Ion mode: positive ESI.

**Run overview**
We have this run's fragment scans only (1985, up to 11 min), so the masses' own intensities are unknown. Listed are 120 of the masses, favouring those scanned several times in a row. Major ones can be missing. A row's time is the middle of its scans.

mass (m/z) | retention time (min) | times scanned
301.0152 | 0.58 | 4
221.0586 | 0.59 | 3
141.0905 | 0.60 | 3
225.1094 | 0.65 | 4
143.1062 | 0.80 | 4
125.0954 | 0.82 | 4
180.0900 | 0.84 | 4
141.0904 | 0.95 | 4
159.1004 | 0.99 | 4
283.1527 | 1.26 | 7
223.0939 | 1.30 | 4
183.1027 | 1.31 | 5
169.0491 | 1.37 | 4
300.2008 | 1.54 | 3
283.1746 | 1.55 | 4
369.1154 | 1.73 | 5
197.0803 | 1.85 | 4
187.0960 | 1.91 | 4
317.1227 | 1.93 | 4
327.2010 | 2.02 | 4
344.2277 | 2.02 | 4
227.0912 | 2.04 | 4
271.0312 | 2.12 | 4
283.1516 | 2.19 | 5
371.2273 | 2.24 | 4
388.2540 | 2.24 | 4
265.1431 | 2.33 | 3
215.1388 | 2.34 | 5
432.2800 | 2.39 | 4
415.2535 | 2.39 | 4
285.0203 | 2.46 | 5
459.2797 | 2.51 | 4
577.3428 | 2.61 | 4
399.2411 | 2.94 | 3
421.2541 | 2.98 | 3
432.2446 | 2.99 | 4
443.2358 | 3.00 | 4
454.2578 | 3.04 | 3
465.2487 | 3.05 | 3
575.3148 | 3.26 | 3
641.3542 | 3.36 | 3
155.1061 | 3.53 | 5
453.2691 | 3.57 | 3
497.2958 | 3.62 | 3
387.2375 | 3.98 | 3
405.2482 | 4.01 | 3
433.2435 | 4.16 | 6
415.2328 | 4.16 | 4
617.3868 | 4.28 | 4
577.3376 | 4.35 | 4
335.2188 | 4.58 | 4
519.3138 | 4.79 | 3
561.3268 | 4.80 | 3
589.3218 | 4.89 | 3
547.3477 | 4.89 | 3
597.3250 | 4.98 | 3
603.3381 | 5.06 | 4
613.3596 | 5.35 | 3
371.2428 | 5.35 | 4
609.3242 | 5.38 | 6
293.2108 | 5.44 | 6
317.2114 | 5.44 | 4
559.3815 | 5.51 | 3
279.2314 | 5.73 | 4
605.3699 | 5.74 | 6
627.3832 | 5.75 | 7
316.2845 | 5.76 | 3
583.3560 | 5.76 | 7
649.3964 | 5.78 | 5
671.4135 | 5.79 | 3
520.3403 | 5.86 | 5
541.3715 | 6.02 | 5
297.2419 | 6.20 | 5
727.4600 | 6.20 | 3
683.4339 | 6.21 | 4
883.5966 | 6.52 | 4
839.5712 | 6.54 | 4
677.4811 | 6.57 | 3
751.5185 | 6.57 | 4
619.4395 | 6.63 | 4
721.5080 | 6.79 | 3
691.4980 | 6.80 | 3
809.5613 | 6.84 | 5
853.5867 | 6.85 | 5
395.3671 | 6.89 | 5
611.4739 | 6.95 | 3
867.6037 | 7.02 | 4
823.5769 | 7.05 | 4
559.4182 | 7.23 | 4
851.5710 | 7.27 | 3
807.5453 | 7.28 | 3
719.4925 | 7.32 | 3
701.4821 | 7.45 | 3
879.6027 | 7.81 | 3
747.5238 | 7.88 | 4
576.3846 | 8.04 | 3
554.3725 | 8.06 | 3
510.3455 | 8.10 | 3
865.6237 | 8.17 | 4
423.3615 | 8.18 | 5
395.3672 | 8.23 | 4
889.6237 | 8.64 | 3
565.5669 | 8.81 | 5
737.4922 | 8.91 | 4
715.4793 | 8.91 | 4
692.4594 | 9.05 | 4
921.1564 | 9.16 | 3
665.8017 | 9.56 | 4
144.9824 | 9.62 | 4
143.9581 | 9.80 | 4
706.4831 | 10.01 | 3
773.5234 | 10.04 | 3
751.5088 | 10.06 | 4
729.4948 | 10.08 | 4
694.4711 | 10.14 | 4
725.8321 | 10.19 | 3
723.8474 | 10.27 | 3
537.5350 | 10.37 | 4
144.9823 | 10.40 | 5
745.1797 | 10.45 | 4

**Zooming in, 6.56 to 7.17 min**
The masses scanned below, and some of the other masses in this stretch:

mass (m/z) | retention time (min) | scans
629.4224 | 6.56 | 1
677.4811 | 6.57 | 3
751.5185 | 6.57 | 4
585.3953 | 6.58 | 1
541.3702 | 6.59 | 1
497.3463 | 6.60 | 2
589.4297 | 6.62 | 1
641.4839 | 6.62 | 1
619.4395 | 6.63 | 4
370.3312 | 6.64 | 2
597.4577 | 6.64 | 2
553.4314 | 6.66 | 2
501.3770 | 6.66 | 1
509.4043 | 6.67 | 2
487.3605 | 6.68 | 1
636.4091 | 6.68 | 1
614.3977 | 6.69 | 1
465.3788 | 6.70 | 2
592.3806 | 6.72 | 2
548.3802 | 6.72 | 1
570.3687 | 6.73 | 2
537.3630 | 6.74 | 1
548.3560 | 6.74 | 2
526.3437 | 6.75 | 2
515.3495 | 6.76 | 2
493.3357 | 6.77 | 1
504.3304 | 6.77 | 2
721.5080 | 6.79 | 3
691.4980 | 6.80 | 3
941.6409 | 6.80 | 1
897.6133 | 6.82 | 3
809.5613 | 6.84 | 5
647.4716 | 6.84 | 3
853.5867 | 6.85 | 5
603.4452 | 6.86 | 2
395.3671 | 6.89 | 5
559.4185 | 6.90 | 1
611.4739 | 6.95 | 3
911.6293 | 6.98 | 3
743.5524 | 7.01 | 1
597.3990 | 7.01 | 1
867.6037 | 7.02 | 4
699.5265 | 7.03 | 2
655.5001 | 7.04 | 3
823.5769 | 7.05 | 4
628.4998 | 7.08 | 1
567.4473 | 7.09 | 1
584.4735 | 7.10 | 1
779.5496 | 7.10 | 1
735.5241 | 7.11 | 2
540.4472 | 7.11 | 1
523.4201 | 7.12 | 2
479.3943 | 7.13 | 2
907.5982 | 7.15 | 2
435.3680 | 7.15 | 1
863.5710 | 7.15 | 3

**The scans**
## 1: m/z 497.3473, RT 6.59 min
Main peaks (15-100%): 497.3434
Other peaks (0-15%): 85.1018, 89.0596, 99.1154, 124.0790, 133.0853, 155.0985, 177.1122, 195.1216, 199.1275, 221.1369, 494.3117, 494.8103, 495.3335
Ion formula probably C28H49O7+. This scan alone may not settle the call.
Peaks: 85.1018 C6H13+; 99.1154 C7H15+; 195.1216 C8H19O5+; 497.3434 precursor

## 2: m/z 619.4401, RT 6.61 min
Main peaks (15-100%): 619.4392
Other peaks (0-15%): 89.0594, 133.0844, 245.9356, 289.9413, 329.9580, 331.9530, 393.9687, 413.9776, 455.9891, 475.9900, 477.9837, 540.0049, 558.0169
Composition C31H64NaO10+; not identified further. Another ion of the same compound would help confirm this.

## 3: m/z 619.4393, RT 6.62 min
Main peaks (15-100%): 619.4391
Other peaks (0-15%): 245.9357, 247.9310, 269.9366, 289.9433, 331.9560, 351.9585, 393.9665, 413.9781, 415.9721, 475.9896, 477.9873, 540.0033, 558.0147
Composition C31H64NaO10+; not identified further. Another ion of the same compound would help confirm this.

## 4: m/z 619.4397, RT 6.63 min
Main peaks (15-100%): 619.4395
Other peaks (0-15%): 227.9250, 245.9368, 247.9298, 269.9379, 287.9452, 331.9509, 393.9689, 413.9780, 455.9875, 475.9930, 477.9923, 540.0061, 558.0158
Composition C31H64NaO10+; not identified further. Another ion of the same compound would help confirm this.

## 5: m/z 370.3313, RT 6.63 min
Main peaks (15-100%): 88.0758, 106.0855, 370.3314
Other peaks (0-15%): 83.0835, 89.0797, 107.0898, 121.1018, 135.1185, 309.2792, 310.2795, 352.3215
Composition C22H44NO3+; not identified further. This scan alone may not settle the call.
Peaks: 88.0758 C4H10NO+; 106.0855 C4H12NO2+; 370.3314 precursor

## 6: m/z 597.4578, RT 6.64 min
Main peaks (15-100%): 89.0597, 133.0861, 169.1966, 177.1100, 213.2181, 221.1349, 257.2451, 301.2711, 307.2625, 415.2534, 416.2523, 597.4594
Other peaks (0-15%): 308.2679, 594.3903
C31H65O10+; most likely C31H64O10 as [M+H]+. No structure assigned. This scan alone may not settle the call.
Peaks: 89.0597 C4H9O2+; 133.0861 C6H13O3+; 257.2451 C16H33O2+; 301.2711 C18H37O3+; 307.2625 C20H35O2+; 415.2534 C18H39O10+; 597.4594 precursor
Possible structures for C31H64O10 [M+H]+ (probability): CCCCCCCCCCCCCOCCOCCOCCOCCOCCOCCOCCOCCOCCO (0.18); something else (0.82)

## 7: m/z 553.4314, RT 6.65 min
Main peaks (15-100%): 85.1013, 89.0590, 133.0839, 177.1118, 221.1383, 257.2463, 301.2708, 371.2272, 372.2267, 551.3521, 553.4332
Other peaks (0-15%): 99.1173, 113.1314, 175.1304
C29H61O9+; most likely C29H60O9 as [M+H]+. No structure assigned. This scan alone may not settle the call.
Peaks: 85.1013 C6H13+; 89.0590 C4H9O2+; 99.1173 C7H15+; 113.1314 C8H17+; 177.1118 C8H17O4+; 221.1383 C10H21O5+; 257.2463 C16H33O2+; 371.2272 C16H35O9+; 553.4332 precursor

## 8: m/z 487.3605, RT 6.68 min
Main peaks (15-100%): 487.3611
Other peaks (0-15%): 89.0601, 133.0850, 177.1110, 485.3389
Ion formula probably C25H52NaO7+.
Possible structures for C25H52O7 [M+Na]+ (probability): CCCCCCCCCCCCCOCCOCCOCCOCCOCCOCCO (0.45); CCCCCCCCCCCCCCCCOCC(O)COCC(O)COCC(O)CO (0.06); something else (0.49)

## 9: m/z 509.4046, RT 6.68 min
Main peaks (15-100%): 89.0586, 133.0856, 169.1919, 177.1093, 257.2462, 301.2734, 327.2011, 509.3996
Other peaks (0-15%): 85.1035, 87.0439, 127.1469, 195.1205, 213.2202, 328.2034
C27H57O8+; most likely C27H56O8 as [M+H]+. No structure assigned. Class: Organooxygen compounds.
Peaks: 87.0439 C4H7O2+; 127.1469 C9H19+; 213.2202 C14H29O+; 257.2462 C16H33O2+; 301.2734 C18H37O3+; 327.2011 C14H31O8+; 509.3996 precursor
Possible structures for C27H56O8 [M+H]+ (probability): CCCCCCCCCCCCCOCCOCCOCCOCCOCCOCCOCCO (0.38); CCCCC(CCCC)(CCCC)OCCOCCOCCOCCOCCOCCOCCO (0.03); something else (0.59)

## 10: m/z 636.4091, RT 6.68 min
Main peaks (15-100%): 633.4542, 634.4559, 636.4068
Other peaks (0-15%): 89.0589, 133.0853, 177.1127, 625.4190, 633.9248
Fragments with one fitting formula: 133.0853 C6H13O3+, 89.0589 C4H9O2+.

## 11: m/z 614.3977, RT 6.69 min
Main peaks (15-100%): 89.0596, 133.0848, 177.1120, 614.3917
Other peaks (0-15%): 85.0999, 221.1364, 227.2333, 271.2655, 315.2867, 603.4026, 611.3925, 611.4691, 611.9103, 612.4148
Fragments with one fitting formula: 89.0596 C4H9O2+.

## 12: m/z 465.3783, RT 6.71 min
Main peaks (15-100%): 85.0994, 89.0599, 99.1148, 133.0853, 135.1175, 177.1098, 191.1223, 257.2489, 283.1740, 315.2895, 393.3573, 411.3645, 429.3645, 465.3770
C25H53O7+; most likely C25H52O7 as [M+H]+. No structure assigned.

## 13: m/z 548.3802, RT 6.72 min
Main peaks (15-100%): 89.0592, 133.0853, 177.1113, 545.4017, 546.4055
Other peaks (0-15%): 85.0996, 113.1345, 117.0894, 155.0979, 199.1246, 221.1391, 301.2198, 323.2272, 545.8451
Fragments with one fitting formula: 133.0853 C6H13O3+, 89.0592 C4H9O2+.

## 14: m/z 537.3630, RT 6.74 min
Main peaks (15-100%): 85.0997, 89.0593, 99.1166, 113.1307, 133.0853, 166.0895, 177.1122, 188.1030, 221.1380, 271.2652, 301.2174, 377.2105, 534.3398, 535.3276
Fragments with one fitting formula: 133.0853 C6H13O3+, 99.1166 C7H15+, 89.0593 C4H9O2+.

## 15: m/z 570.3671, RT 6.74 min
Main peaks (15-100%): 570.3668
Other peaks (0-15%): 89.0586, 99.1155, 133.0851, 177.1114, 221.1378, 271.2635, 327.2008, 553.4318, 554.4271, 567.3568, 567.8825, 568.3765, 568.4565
Fragments with one fitting formula: 133.0851 C6H13O3+, 89.0586 C4H9O2+.

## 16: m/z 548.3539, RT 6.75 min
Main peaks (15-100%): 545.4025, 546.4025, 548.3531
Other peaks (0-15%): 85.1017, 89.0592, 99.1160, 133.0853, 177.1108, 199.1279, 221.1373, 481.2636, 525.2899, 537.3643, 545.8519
Fragments with one fitting formula: 133.0853 C6H13O3+, 89.0592 C4H9O2+.

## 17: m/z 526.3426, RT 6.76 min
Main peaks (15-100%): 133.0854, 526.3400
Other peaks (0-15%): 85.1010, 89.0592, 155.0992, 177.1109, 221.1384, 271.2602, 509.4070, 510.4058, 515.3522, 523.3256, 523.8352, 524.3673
Fragments with one fitting formula: 133.0854 C6H13O3+, 89.0592 C4H9O2+, 85.1010 C6H13+.

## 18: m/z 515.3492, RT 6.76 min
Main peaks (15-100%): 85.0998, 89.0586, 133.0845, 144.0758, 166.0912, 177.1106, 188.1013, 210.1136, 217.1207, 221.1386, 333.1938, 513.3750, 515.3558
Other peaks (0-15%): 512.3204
Fragments with one fitting formula: 144.0758 C5H10N3O2+, 89.0586 C4H9O2+.

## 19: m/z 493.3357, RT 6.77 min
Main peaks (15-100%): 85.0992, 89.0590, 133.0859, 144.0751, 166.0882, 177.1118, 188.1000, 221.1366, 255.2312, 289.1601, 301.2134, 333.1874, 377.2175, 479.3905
Ion formula probably C25H49O9+. This scan alone may not settle the call. Much of the strong signal is not assigned to this ion.

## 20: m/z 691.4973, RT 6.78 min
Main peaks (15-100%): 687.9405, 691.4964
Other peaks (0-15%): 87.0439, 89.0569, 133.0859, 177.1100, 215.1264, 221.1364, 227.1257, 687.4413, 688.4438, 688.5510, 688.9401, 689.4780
Fragments with one fitting formula: 133.0859 C6H13O3+, 87.0439 C4H7O2+.

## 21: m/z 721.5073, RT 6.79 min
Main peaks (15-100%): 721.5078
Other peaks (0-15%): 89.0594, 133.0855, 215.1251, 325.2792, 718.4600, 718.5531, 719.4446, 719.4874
Ion formula probably C36H74NaO12+. Another ion of the same compound would help confirm this.

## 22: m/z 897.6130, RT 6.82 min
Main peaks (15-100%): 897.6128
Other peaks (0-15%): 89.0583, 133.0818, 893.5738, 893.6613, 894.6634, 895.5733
Ion formula probably C44H90NaO16+. Another ion of the same compound would help confirm this.

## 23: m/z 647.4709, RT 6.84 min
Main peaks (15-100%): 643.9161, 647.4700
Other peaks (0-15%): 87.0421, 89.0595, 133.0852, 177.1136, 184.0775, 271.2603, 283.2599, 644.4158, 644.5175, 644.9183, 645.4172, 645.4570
Fragments with one fitting formula: 133.0852 C6H13O3+, 89.0595 C4H9O2+.

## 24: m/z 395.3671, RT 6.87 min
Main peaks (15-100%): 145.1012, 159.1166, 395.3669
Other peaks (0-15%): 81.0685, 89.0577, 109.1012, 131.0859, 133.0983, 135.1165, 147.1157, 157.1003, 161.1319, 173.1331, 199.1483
Composition C29H47+; not identified further. This scan alone may not settle the call.
Peaks: 81.0685 C6H9+; 109.1012 C8H13+; 131.0859 C10H11+; 135.1165 C10H15+; 145.1012 C11H13+; 147.1157 C11H15+; 157.1003 C12H13+; 159.1166 C12H15+; 161.1319 C12H17+; 395.3669 precursor

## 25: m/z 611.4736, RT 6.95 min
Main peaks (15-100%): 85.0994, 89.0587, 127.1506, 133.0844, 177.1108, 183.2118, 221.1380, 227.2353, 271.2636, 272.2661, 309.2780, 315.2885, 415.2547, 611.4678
Ion formula probably C32H67O10+. This scan alone may not settle the call.
Peaks: 89.0587 C4H9O2+; 133.0844 C6H13O3+; 177.1108 C8H17O4+; 221.1380 C10H21O5+; 227.2353 C15H31O+; 309.2780 C20H37O2+; 315.2885 C19H39O3+; 611.4678 precursor
Possible structures for C32H66O10 [M+H]+ (probability): CCCCCCCCCCCCCCOCCOCCOCCOCCOCCOCCOCCOCCOCCO (0.28); CC(C)(C)OCCCCCCCCCCCCOCCOCCOCCOCCOCCOCCOCCOCCO (0.08); CCCCCCCCCCCOCC(C)OCC(C)OCC(C)OCCOCCOCCOCCOCCOCCO (0.03); something else (0.61)

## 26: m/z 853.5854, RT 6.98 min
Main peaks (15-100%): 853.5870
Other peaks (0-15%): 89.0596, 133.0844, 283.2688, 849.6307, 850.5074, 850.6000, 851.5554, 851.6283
Ion formula probably C42H86NaO15+. Another ion of the same compound would help confirm this.

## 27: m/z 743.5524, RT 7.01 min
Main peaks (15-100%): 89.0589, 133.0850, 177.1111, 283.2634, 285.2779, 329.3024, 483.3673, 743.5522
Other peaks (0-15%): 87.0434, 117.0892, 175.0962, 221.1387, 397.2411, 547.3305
C38H79O13+; most likely C38H78O13 as [M+H]+. No structure assigned. Class: Organooxygen compounds.
Peaks: 87.0434 C4H7O2+; 89.0589 C4H9O2+; 133.0850 C6H13O3+; 175.0962 C8H15O4+; 177.1111 C8H17O4+; 285.2779 C18H37O2+; 329.3024 C20H41O3+; 397.2411 C18H37O9+; 547.3305 C24H51O13+; 743.5522 precursor
Possible structures for C38H78O13 [M+H]+ (probability): CCCCCCCCCCCCCCOCCOCCOCCOCCOCCOCCOCCOCCOCCOCCOCCOCCO (0.46); something else (0.54)

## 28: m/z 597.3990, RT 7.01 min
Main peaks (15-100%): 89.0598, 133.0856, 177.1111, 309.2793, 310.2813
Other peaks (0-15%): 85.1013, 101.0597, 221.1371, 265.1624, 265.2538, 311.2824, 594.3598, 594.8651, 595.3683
Ion formula probably C29H53N6O7+. The call may need more than this one scan.

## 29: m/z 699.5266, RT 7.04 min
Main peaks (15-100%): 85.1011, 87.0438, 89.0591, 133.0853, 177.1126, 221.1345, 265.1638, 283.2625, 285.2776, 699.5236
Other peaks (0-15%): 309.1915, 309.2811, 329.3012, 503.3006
C36H75O12+; most likely C36H74O12 as [M+H]+. No structure assigned. Class: Organooxygen compounds.
Peaks: 85.1011 C6H13+; 87.0438 C4H7O2+; 89.0591 C4H9O2+; 133.0853 C6H13O3+; 265.1638 C12H25O6+; 283.2625 C18H35O2+; 285.2776 C18H37O2+; 699.5236 precursor
Possible structures for C36H74O12 [M+H]+ (probability): CCCCCCCCCCCCCCOCCOCCOCCOCCOCCOCCOCCOCCOCCOCCOCCO (0.47); something else (0.53)

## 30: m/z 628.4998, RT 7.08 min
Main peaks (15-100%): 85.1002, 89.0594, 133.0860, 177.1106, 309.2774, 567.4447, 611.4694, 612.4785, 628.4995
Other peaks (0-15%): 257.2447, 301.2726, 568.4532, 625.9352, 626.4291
Tentatively CCCCCCCCCCCCCCOCCOCCOCCOCCOCCOCCOCCOCCOCCO or a related isomer (C32H66O10, [M+NH4]+). Class: Organooxygen compounds.
Peaks: 85.1002 C6H13+; 89.0594 C4H9O2+; 133.0860 C6H13O3+; 177.1106 C8H17O4+; 301.2726 C18H37O3+; 309.2774 C20H37O2+; 567.4447 C30H63O9+; 611.4694 C32H67O10+; 628.4995 precursor
Possible structures for C32H66O10 [M+NH4]+ (probability): CCCCCCCCCCCCCCOCCOCCOCCOCCOCCOCCOCCOCCOCCO (0.38); something else (0.62)

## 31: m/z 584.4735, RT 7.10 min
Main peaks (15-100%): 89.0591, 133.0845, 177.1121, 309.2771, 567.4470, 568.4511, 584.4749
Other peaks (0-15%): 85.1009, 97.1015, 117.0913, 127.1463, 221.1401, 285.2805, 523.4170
Fragments with one fitting formula: 97.1015 C7H13+, 89.0591 C4H9O2+, 85.1009 C6H13+.

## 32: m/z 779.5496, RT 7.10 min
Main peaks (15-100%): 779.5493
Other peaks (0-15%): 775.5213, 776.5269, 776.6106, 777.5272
Ion formula probably C39H80NaO13+. Another ion of the same compound would help confirm this.

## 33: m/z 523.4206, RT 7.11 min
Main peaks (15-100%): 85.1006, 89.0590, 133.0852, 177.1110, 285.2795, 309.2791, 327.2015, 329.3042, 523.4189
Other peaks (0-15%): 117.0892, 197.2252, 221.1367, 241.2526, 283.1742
C28H59O8+; most likely C28H58O8 as [M+H]+. No structure assigned. Class: Organooxygen compounds.
Peaks: 85.1006 C6H13+; 197.2252 C14H29+; 241.2526 C16H33O+; 283.1742 C12H27O7+; 329.3042 C20H41O3+; 523.4189 precursor
Possible structures for C28H58O8 [M+H]+ (probability): CCCCCCCCCCCCCCOCCOCCOCCOCCOCCOCCOCCO (0.45); something else (0.55)

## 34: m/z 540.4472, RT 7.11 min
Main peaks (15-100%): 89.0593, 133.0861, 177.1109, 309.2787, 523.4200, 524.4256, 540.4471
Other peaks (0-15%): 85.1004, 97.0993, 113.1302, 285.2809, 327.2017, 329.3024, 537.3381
Elutes with scan 33, and the two masses fit one molecule, C28H58O8, as [M+H]+ there and [M+NH4]+ here. The ion is then C28H62NO8+.
Peaks: 85.1004 C6H13+; 523.4200 C28H59O8+; 540.4471 precursor
Possible structures for C28H58O8 [M+NH4]+ (probability): CCCCCCCCCCCCCCOCCOCCOCCOCCOCCOCCOCCO (0.24); something else (0.76)

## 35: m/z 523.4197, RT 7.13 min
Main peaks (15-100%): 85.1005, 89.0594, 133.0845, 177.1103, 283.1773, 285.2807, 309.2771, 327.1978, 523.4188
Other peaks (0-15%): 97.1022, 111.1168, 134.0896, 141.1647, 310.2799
Ion formula probably C28H59O8+. This scan alone may not settle the call.

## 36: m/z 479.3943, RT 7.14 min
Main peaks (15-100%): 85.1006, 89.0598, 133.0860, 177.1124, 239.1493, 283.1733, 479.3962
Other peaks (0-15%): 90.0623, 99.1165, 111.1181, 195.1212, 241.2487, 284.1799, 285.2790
Fragments with one fitting formula: 133.0860 C6H13O3+, 99.1165 C7H15+, 89.0598 C4H9O2+, 85.1006 C6H13+.

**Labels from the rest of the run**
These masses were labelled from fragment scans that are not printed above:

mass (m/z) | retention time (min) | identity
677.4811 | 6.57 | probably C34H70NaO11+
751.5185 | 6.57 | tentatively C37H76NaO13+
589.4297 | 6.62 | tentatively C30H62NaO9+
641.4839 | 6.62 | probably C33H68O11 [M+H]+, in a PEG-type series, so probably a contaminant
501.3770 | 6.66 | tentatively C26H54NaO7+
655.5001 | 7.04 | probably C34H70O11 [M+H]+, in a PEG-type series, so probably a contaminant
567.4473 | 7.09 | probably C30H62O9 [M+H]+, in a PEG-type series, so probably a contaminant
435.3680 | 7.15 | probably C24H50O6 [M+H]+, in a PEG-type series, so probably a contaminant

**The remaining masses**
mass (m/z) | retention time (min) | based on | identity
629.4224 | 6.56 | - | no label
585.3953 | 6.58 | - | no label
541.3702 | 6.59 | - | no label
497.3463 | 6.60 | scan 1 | tentatively C28H49O7+
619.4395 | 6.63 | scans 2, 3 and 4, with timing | probably [M+Na]+ of the molecule that gives 597.4577 (C31H64O10), in a PEG-type series, so probably a contaminant
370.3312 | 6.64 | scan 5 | probably C22H44NO3+
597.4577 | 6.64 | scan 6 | probably C31H64O10 [M+H]+, in a PEG-type series, so probably a contaminant
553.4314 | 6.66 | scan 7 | probably C29H60O9 [M+H]+, in a PEG-type series, so probably a contaminant
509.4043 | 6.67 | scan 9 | probably C27H56O8 [M+H]+, in a PEG-type series, so probably a contaminant
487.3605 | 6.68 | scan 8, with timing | probably [M+Na]+ of the molecule that gives 465.3788 (C25H52O7), in a PEG-type series, so probably a contaminant
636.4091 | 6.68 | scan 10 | no label
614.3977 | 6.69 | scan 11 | no label
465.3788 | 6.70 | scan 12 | probably C25H52O7 [M+H]+, in a PEG-type series, so probably a contaminant
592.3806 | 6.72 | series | probably an ethoxylated polymer, in a series with steps of C2H4O
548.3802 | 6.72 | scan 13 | no label
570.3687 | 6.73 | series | probably an ethoxylated polymer, in a series with steps of C2H4O
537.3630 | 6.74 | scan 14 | no label
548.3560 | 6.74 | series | probably an ethoxylated polymer, in a series with steps of C2H4O
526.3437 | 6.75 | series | probably an ethoxylated polymer, in a series with steps of C2H4O
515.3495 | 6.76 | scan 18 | no label
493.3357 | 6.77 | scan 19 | tentatively C25H49O9+ (the spectrum may be mixed)
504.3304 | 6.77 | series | probably an ethoxylated polymer, in a series with steps of C2H4O
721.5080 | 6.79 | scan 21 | tentatively C36H74NaO12+
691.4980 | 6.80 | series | probably an ethoxylated polymer, in a series with steps of C2H4O
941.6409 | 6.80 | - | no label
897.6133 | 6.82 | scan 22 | tentatively C44H90NaO16+
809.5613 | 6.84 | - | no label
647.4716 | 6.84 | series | probably an ethoxylated polymer, in a series with steps of C2H4O
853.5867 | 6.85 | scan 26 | tentatively C42H86NaO15+
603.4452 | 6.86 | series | probably an ethoxylated polymer, in a series with steps of C2H4O
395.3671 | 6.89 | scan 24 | probably C29H47+
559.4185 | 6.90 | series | probably an ethoxylated polymer, in a series with steps of C2H4O
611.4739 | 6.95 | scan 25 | tentatively C32H67O10+, in a PEG-type series, so probably a contaminant
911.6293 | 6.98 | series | probably an ethoxylated polymer, in a series with steps of C2H4O
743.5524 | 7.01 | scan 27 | probably C38H78O13 [M+H]+, in a PEG-type series, so probably a contaminant
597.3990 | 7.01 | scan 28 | tentatively C29H53N6O7+
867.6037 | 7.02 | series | probably an ethoxylated polymer, in a series with steps of C2H4O
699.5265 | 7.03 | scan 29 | probably C36H74O12 [M+H]+, in a PEG-type series, so probably a contaminant
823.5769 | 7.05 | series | probably an ethoxylated polymer, in a series with steps of C2H4O
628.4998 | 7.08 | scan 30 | tentatively CCCCCCCCCCCCCCOCCOCCOCCOCCOCCOCCOCCOCCOCCO or an isomer, C32H66O10 [M+NH4]+, usually a lab contaminant
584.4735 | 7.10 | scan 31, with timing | probably [M+NH4]+ of the molecule that gives 567.4473 (C30H62O9), in a PEG-type series, so probably a contaminant
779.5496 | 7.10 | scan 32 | tentatively C39H80NaO13+, in a PEG-type series, so probably a contaminant
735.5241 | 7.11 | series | probably an ethoxylated polymer, in a series with steps of C2H4O
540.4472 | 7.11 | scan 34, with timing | probably [M+NH4]+ of the molecule that gives 523.4201 (C28H58O8), in a PEG-type series, so probably a contaminant
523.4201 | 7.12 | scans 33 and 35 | probably C28H58O8 [M+H]+, in a PEG-type series, so probably a contaminant
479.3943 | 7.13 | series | probably an ethoxylated polymer, in a series with steps of C2H4O
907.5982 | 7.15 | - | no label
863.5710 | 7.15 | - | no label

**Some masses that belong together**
- At 6.64 min, 2 masses probably come from one molecule, C31H64O10, in a PEG-type series, so probably a contaminant: 597.4577 [M+H]+ and 619.4395 [M+Na]+.
- At 6.70 min, 2 masses probably come from one molecule, C25H52O7, in a PEG-type series, so probably a contaminant: 465.3788 [M+H]+ and 487.3605 [M+Na]+.
- At 7.09 min, 2 masses probably come from one molecule, C30H62O9, in a PEG-type series, so probably a contaminant: 567.4473 [M+H]+ and 584.4735 [M+NH4]+.
- At 7.12 min, 2 masses probably come from one molecule, C28H58O8, in a PEG-type series, so probably a contaminant: 523.4201 [M+H]+ and 540.4472 [M+NH4]+.